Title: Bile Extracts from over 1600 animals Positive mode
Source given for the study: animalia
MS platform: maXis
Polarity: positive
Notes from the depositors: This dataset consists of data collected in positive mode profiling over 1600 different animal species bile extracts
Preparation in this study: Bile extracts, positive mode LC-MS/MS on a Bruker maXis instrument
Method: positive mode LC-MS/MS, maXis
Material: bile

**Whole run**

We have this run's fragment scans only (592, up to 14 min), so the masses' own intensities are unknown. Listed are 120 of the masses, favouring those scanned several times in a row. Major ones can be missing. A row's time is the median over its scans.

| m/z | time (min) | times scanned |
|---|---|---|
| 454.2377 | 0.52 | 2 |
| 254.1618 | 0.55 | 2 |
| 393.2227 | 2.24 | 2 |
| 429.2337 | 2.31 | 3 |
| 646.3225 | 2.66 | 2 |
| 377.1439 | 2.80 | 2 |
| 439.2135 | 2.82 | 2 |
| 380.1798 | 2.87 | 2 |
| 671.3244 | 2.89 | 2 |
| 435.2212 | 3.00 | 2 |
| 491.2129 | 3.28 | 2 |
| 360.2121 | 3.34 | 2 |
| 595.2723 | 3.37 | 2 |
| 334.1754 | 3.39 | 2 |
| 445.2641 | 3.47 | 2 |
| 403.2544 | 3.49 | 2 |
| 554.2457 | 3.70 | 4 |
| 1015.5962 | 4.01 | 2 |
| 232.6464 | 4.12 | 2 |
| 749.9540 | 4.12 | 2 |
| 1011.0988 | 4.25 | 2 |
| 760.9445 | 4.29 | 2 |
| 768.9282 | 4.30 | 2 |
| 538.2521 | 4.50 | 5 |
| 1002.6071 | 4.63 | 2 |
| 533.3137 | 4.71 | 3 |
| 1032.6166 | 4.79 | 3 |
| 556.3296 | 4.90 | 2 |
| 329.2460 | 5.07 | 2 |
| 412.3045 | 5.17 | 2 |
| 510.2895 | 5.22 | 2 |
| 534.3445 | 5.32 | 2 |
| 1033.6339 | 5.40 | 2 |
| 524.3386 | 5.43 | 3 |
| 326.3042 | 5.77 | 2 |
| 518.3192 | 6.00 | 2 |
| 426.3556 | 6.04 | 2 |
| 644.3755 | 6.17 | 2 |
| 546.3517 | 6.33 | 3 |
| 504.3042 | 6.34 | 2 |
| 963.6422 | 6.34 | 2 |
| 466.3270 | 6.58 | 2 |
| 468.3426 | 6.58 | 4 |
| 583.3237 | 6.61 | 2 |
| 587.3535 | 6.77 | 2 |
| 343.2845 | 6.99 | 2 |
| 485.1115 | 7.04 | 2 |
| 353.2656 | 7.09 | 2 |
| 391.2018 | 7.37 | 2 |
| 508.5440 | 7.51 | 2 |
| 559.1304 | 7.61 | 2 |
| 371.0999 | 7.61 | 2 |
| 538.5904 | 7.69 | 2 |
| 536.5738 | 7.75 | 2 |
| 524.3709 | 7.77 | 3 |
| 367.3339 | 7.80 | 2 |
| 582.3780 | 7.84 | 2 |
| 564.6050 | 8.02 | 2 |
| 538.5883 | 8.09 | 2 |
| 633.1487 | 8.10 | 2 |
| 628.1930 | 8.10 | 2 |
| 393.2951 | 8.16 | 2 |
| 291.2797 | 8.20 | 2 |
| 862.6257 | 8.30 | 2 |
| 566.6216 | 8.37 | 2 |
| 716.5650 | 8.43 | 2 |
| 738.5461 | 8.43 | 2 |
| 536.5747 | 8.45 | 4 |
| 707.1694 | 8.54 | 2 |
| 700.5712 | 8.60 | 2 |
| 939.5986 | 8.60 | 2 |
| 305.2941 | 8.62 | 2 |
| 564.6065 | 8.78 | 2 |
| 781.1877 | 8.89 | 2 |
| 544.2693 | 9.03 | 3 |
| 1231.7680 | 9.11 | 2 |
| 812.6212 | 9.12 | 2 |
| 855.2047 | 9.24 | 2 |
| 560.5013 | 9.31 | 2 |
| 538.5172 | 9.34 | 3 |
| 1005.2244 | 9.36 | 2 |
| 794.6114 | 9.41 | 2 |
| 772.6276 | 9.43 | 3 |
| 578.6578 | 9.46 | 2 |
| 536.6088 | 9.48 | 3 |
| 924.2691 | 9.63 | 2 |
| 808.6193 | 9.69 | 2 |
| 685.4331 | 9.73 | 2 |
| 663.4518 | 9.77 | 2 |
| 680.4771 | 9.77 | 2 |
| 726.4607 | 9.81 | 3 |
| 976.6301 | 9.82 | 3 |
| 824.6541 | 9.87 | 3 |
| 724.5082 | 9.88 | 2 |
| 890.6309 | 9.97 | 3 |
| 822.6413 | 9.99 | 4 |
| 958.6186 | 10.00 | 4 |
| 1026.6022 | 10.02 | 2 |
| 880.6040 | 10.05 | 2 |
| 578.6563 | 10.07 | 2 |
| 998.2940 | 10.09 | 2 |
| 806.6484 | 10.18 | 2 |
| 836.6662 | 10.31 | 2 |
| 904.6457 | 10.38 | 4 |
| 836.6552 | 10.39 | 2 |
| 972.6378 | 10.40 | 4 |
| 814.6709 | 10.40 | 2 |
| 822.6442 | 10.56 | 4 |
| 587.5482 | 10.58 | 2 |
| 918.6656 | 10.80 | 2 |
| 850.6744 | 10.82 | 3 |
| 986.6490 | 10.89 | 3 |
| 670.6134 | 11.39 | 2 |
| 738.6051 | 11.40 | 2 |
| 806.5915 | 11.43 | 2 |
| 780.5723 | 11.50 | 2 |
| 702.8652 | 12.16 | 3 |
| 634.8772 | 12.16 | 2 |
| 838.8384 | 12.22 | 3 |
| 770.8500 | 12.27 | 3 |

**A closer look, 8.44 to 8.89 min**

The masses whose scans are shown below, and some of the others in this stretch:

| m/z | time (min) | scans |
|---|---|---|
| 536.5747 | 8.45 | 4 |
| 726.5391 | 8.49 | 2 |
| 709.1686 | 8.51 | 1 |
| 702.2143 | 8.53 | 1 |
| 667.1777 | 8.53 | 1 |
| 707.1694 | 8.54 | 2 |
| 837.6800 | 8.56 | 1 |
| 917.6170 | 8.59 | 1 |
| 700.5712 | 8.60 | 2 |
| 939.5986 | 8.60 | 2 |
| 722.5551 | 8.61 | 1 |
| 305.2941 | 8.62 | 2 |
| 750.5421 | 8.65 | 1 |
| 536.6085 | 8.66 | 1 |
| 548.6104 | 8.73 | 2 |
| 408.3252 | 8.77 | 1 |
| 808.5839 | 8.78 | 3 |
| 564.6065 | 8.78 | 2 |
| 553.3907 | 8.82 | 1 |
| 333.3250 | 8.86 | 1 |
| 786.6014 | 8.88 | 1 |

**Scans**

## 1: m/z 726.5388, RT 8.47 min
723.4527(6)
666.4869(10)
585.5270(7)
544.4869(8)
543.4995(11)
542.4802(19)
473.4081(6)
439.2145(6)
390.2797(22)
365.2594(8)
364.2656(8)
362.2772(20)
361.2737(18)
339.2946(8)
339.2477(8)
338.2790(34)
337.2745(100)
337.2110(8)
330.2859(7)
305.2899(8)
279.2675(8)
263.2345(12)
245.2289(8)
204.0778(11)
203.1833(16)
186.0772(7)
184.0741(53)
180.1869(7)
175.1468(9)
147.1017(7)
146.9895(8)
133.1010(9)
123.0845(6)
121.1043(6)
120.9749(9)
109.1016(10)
Ion formula C41H77NO7P+; adduct and structure open. Class: Glycerophospholipids.
Peaks:
- m/z 109.1016 C8H13+
- m/z 133.1010 C10H13+
- m/z 147.1017 C7H15O3+
- m/z 175.1468 C13H19+
- m/z 184.0741 C5H15NO4P+
- m/z 204.0778 C8H15NO3P+
- m/z 279.2675 C19H35O+
- m/z 337.2745 C21H37O3+
- m/z 361.2737 C23H37O3+
- m/z 364.2656 C25H34NO+
- m/z 585.5270 C39H69O3+
- m/z 666.4869 C38H69NO6P+ (loss of C3H8O)

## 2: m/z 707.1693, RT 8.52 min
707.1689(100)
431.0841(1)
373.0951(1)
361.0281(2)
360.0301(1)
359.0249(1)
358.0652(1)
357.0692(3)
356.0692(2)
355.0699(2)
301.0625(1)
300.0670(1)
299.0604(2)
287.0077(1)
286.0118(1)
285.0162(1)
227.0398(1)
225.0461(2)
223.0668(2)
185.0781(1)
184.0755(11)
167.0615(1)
Reads as siloxane background ion. This scan alone may not settle the call.

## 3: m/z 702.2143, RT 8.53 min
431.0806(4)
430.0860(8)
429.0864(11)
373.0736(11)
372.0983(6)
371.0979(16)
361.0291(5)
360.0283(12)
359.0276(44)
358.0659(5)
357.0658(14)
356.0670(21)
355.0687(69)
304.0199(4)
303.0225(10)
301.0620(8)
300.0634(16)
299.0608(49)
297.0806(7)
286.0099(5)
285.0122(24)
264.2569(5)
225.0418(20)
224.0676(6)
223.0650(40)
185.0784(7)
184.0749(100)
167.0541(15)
Reads as siloxane background ion.

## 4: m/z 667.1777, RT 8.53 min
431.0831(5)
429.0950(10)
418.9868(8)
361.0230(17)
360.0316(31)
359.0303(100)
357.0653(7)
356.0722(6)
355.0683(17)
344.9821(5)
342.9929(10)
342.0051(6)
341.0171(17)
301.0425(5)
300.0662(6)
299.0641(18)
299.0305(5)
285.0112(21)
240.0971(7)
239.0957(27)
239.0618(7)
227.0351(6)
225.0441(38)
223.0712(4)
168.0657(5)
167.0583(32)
Reads as siloxane background ion.

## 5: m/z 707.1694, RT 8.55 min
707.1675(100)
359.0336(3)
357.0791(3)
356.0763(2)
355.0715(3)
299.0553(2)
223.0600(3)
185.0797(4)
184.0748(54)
Reads as siloxane background ion. This scan alone may not settle the call.

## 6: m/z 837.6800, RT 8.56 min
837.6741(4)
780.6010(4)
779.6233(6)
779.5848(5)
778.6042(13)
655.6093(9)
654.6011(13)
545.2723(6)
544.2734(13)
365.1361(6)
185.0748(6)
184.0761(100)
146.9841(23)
Ion C49H94N2O6P+, likely [M+H]+ of C49H93N2O6P; structure open.
Peaks:
- m/z 146.9841 C4H4O4P+
- m/z 184.0761 C12H10NO+
- m/z 778.6042 C46H85NO6P+ (loss of C3H9N)

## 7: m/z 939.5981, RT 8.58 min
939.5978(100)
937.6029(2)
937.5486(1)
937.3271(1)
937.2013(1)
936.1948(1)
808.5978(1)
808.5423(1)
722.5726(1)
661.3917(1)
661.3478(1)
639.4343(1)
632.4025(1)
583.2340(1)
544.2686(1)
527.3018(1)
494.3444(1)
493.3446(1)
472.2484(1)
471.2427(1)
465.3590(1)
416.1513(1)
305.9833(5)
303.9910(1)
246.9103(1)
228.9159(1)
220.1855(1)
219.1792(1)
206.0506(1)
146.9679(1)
Ion formula probably C51H88O13P+. This scan alone may not settle the call.

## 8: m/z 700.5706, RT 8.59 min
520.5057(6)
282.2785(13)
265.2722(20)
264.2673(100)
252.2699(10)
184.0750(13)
HexCer 18:1;O2/16:0, C40H77NO8, [M+H]+; hexosylceramide by its class-specific fragments.
Peaks:
- m/z 252.2699 C17H34N+
- m/z 264.2673 C18H34N+
- m/z 282.2785 C18H36NO+
- m/z 520.5057 C34H66NO2+

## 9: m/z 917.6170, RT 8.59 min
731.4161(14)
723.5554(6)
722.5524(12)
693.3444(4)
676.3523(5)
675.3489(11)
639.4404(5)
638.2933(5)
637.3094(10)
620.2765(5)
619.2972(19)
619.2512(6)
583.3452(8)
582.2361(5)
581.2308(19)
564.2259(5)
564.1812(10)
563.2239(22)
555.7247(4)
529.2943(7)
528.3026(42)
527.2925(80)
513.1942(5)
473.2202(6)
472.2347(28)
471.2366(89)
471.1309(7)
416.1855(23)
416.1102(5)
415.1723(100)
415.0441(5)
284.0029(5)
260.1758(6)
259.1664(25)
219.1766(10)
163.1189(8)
[M+H]+ of C56H84O10; best candidate, uncertain: CC(C)(C)c1cc(CCC(=O)OCC(CO)(COC(=O)CCc2cc(C(C)(C)C)c(O)c(C(C)(C)C)c2)COC(=O)CCc2cc(C(C)(C)C)c(O)c(C(C)(C)C)c2)cc(C(C)(C)C)c1O. This scan alone may not settle the call.
Peaks:
- m/z 471.1309 C24H23O10+
- m/z 471.2366 C27H35O7+
- m/z 473.2202 C26H33O8+
- m/z 563.2239 C32H35O9+
- m/z 639.4404 C43H59O4+
- m/z 675.3489 C40H51O9+
- m/z 731.4161 C44H59O9+
Possible structures for C56H84O10 [M+H]+ (probability):
- CC(C)(C)c1cc(CCC(=O)OCC(CO)(COC(=O)CCc2cc(C(C)(C)C)c(O)c(C(C)(C)C)c2)COC(=O)CCc2cc(C(C)(C)C)c(O)c(C(C)(C)C)c2)cc(C(C)(C)C)c1O: 0.64
- other: 0.36

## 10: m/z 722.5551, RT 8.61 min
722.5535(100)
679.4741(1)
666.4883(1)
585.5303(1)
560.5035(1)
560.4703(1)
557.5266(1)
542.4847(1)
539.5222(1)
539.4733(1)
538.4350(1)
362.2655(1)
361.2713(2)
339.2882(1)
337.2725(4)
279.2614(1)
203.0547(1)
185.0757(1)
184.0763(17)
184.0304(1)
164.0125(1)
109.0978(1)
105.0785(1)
Appears at about the same time as scan 8, and together they fit one molecule, C40H77NO8, as [M+H]+ there and [M+Na]+ here. From this scan alone: Tentative formulas, best first: C42H76NO8+, score 0.63. Top candidate: [M+H]+ of C42H75NO8. Assuming C42H76NO8+: assigned ions: 666.4883 C38H68NO8+, 560.5035 C36H66NO3+, 560.4703 C35H62NO4+, 557.5266 C38H69O2+, 539.5222 C38H67O+, 538.4350 C28H60NO8+, 361.2713 C23H37O3+, 339.2882 C21H39O3+, 337.2725 C21H37O3+, 203.0547 C8H11O6+, 184.0763 C12H10NO+.

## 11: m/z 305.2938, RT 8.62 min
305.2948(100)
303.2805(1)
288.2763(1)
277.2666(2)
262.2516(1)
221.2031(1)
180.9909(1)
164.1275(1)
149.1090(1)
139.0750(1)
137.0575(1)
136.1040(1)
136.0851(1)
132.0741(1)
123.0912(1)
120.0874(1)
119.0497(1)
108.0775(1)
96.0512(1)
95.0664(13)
Ion formula C20H37N2+; adduct and structure open. This scan alone may not settle the call.

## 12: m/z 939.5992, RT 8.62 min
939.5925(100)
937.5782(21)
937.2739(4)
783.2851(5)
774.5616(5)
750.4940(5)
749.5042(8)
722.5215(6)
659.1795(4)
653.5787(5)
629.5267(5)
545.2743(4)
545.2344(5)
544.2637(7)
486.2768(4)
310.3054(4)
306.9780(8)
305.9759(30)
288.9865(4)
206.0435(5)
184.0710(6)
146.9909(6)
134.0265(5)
Comes out with scan 9, and the two masses fit one molecule, C56H84O10, as [M+H]+ there and [M+Na]+ here. From this scan alone: Ion formula probably C51H88O13P+. This scan alone may not settle the call.

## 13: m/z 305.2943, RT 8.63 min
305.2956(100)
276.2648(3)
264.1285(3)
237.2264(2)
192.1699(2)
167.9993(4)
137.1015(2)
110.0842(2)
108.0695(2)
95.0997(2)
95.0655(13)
Ion formula C20H37N2+; adduct and structure open. This scan alone may not settle the call.

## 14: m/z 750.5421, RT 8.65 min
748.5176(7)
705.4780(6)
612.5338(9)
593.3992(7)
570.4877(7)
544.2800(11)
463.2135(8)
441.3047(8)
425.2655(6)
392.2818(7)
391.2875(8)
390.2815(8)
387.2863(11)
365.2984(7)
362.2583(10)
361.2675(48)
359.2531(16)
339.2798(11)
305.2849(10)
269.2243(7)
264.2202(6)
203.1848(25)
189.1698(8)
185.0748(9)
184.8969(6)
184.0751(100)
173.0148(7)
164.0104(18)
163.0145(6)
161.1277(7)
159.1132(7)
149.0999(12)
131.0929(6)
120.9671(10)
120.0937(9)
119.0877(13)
Ion formula probably C43H77NO7P+.
Peaks:
- m/z 163.0145 C5H8O4P+
- m/z 164.0104 C4H7NO4P+
- m/z 184.0751 C12H10NO+
- m/z 269.2243 C20H29+
- m/z 305.2849 C21H37O+
- m/z 387.2863 C25H39O3+
- m/z 390.2815 C27H36NO+
- m/z 392.2818 C23H38NO4+
- m/z 425.2655 C20H42O7P+
- m/z 570.4877 C37H64NO3+
- m/z 593.3992 C34H58O6P+
- m/z 612.5338 C40H70NO3+

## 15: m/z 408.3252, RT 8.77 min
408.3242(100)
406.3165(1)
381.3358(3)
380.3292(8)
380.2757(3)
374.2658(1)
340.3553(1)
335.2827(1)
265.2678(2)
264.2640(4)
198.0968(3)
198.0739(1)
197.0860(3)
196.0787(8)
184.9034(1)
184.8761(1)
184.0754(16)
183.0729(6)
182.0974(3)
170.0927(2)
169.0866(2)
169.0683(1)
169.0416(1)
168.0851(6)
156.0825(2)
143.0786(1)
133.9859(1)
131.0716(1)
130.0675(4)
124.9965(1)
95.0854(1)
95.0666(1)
Ion formula probably C21H47NO4P+. This scan alone may not settle the call.

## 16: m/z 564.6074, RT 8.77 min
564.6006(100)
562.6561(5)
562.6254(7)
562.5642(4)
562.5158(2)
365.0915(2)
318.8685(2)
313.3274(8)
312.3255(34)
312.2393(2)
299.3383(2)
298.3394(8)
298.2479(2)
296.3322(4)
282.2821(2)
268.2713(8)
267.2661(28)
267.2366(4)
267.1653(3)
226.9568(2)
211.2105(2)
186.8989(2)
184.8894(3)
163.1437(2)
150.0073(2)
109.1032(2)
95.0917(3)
Tentative formulas, best first: C38H78NO+, score 0.16.

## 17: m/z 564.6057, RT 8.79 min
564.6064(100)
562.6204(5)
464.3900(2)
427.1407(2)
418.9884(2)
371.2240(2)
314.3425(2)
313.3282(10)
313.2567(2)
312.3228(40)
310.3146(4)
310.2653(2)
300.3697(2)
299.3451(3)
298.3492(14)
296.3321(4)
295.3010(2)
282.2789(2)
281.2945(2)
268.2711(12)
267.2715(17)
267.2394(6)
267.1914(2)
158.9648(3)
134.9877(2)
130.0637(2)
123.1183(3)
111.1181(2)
Ion formula probably C38H78NO+.

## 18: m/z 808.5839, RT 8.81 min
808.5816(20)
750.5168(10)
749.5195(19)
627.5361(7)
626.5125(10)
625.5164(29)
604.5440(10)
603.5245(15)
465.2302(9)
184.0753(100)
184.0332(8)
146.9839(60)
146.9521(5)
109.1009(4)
A weak lead: PC 38:5, C46H82NO8P, [M+H]+. This scan alone may not settle the call.
Peaks:
- m/z 109.1009 C8H13+
- m/z 146.9839 C4H4O4P+
- m/z 184.0753 C12H10NO+
- m/z 627.5361 C41H71O4+
- m/z 808.5816 C46H83NO8P+ (precursor)

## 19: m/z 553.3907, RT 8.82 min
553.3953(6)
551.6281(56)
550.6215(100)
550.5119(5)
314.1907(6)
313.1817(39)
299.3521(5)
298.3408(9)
Ion formula probably C30H58NaO5S+. This scan alone may not settle the call. Some main peaks are unassigned, so the spectrum may be mixed.

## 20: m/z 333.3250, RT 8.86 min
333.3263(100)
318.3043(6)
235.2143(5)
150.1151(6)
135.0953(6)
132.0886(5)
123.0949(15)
Ion formula C22H41N2+; adduct and structure open. This scan alone may not settle the call.

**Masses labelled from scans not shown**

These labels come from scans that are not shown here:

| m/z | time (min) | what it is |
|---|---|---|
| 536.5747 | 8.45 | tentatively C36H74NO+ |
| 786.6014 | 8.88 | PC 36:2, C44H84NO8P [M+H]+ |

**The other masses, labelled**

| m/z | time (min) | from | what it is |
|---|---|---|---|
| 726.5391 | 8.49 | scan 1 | C41H77NO7P+ |
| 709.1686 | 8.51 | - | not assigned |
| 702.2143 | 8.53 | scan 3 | probably a siloxane background ion |
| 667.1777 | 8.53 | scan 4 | probably a siloxane background ion |
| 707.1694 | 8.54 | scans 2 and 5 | probably a siloxane background ion |
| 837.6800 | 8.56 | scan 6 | probably C49H93N2O6P [M+H]+ |
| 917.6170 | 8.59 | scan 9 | tentatively CC(C)(C)c1cc(CCC(=O)OCC(CO)(COC(=O)CCc2cc(C(C)(C)C)c(O)c(C(C)(C)C)c2)COC(=O)CCc2cc(C(C)(C)C)c(O)c(C(C)(C)C)c2)cc(C(C)(C)C)c1O, C56H84O10 [M+H]+, usually a lab contaminant |
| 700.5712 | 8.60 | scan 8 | HexCer 18:1;O2/16:0, C40H77NO8 [M+H]+ |
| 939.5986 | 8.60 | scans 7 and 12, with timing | tentatively C51H88O13P+, though it may just be [M+Na]+ of the molecule that gives 917.6170 (C56H84O10), usually a lab contaminant |
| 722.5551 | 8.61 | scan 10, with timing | probably [M+Na]+ of the molecule that gives 700.5712 (HexCer 18:1;O2/16:0) |
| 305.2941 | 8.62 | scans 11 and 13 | probably C20H37N2+ |
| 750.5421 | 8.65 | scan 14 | tentatively C43H77NO7P+ |
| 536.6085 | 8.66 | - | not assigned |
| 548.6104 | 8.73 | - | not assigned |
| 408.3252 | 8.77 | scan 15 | tentatively C21H47NO4P+ |
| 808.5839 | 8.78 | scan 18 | tentatively PC 38:5, C46H82NO8P [M+H]+ |
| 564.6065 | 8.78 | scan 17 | tentatively C38H78NO+ |
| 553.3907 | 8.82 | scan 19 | tentatively C30H58NaO5S+ (the spectrum may be mixed) |
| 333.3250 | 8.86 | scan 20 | probably C22H41N2+ |

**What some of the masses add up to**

- At 8.60 min, 2 masses probably come from one molecule, HexCer 18:1;O2/16:0 (C40H77NO8): 700.5712 [M+H]+ and 722.5551 [M+Na]+.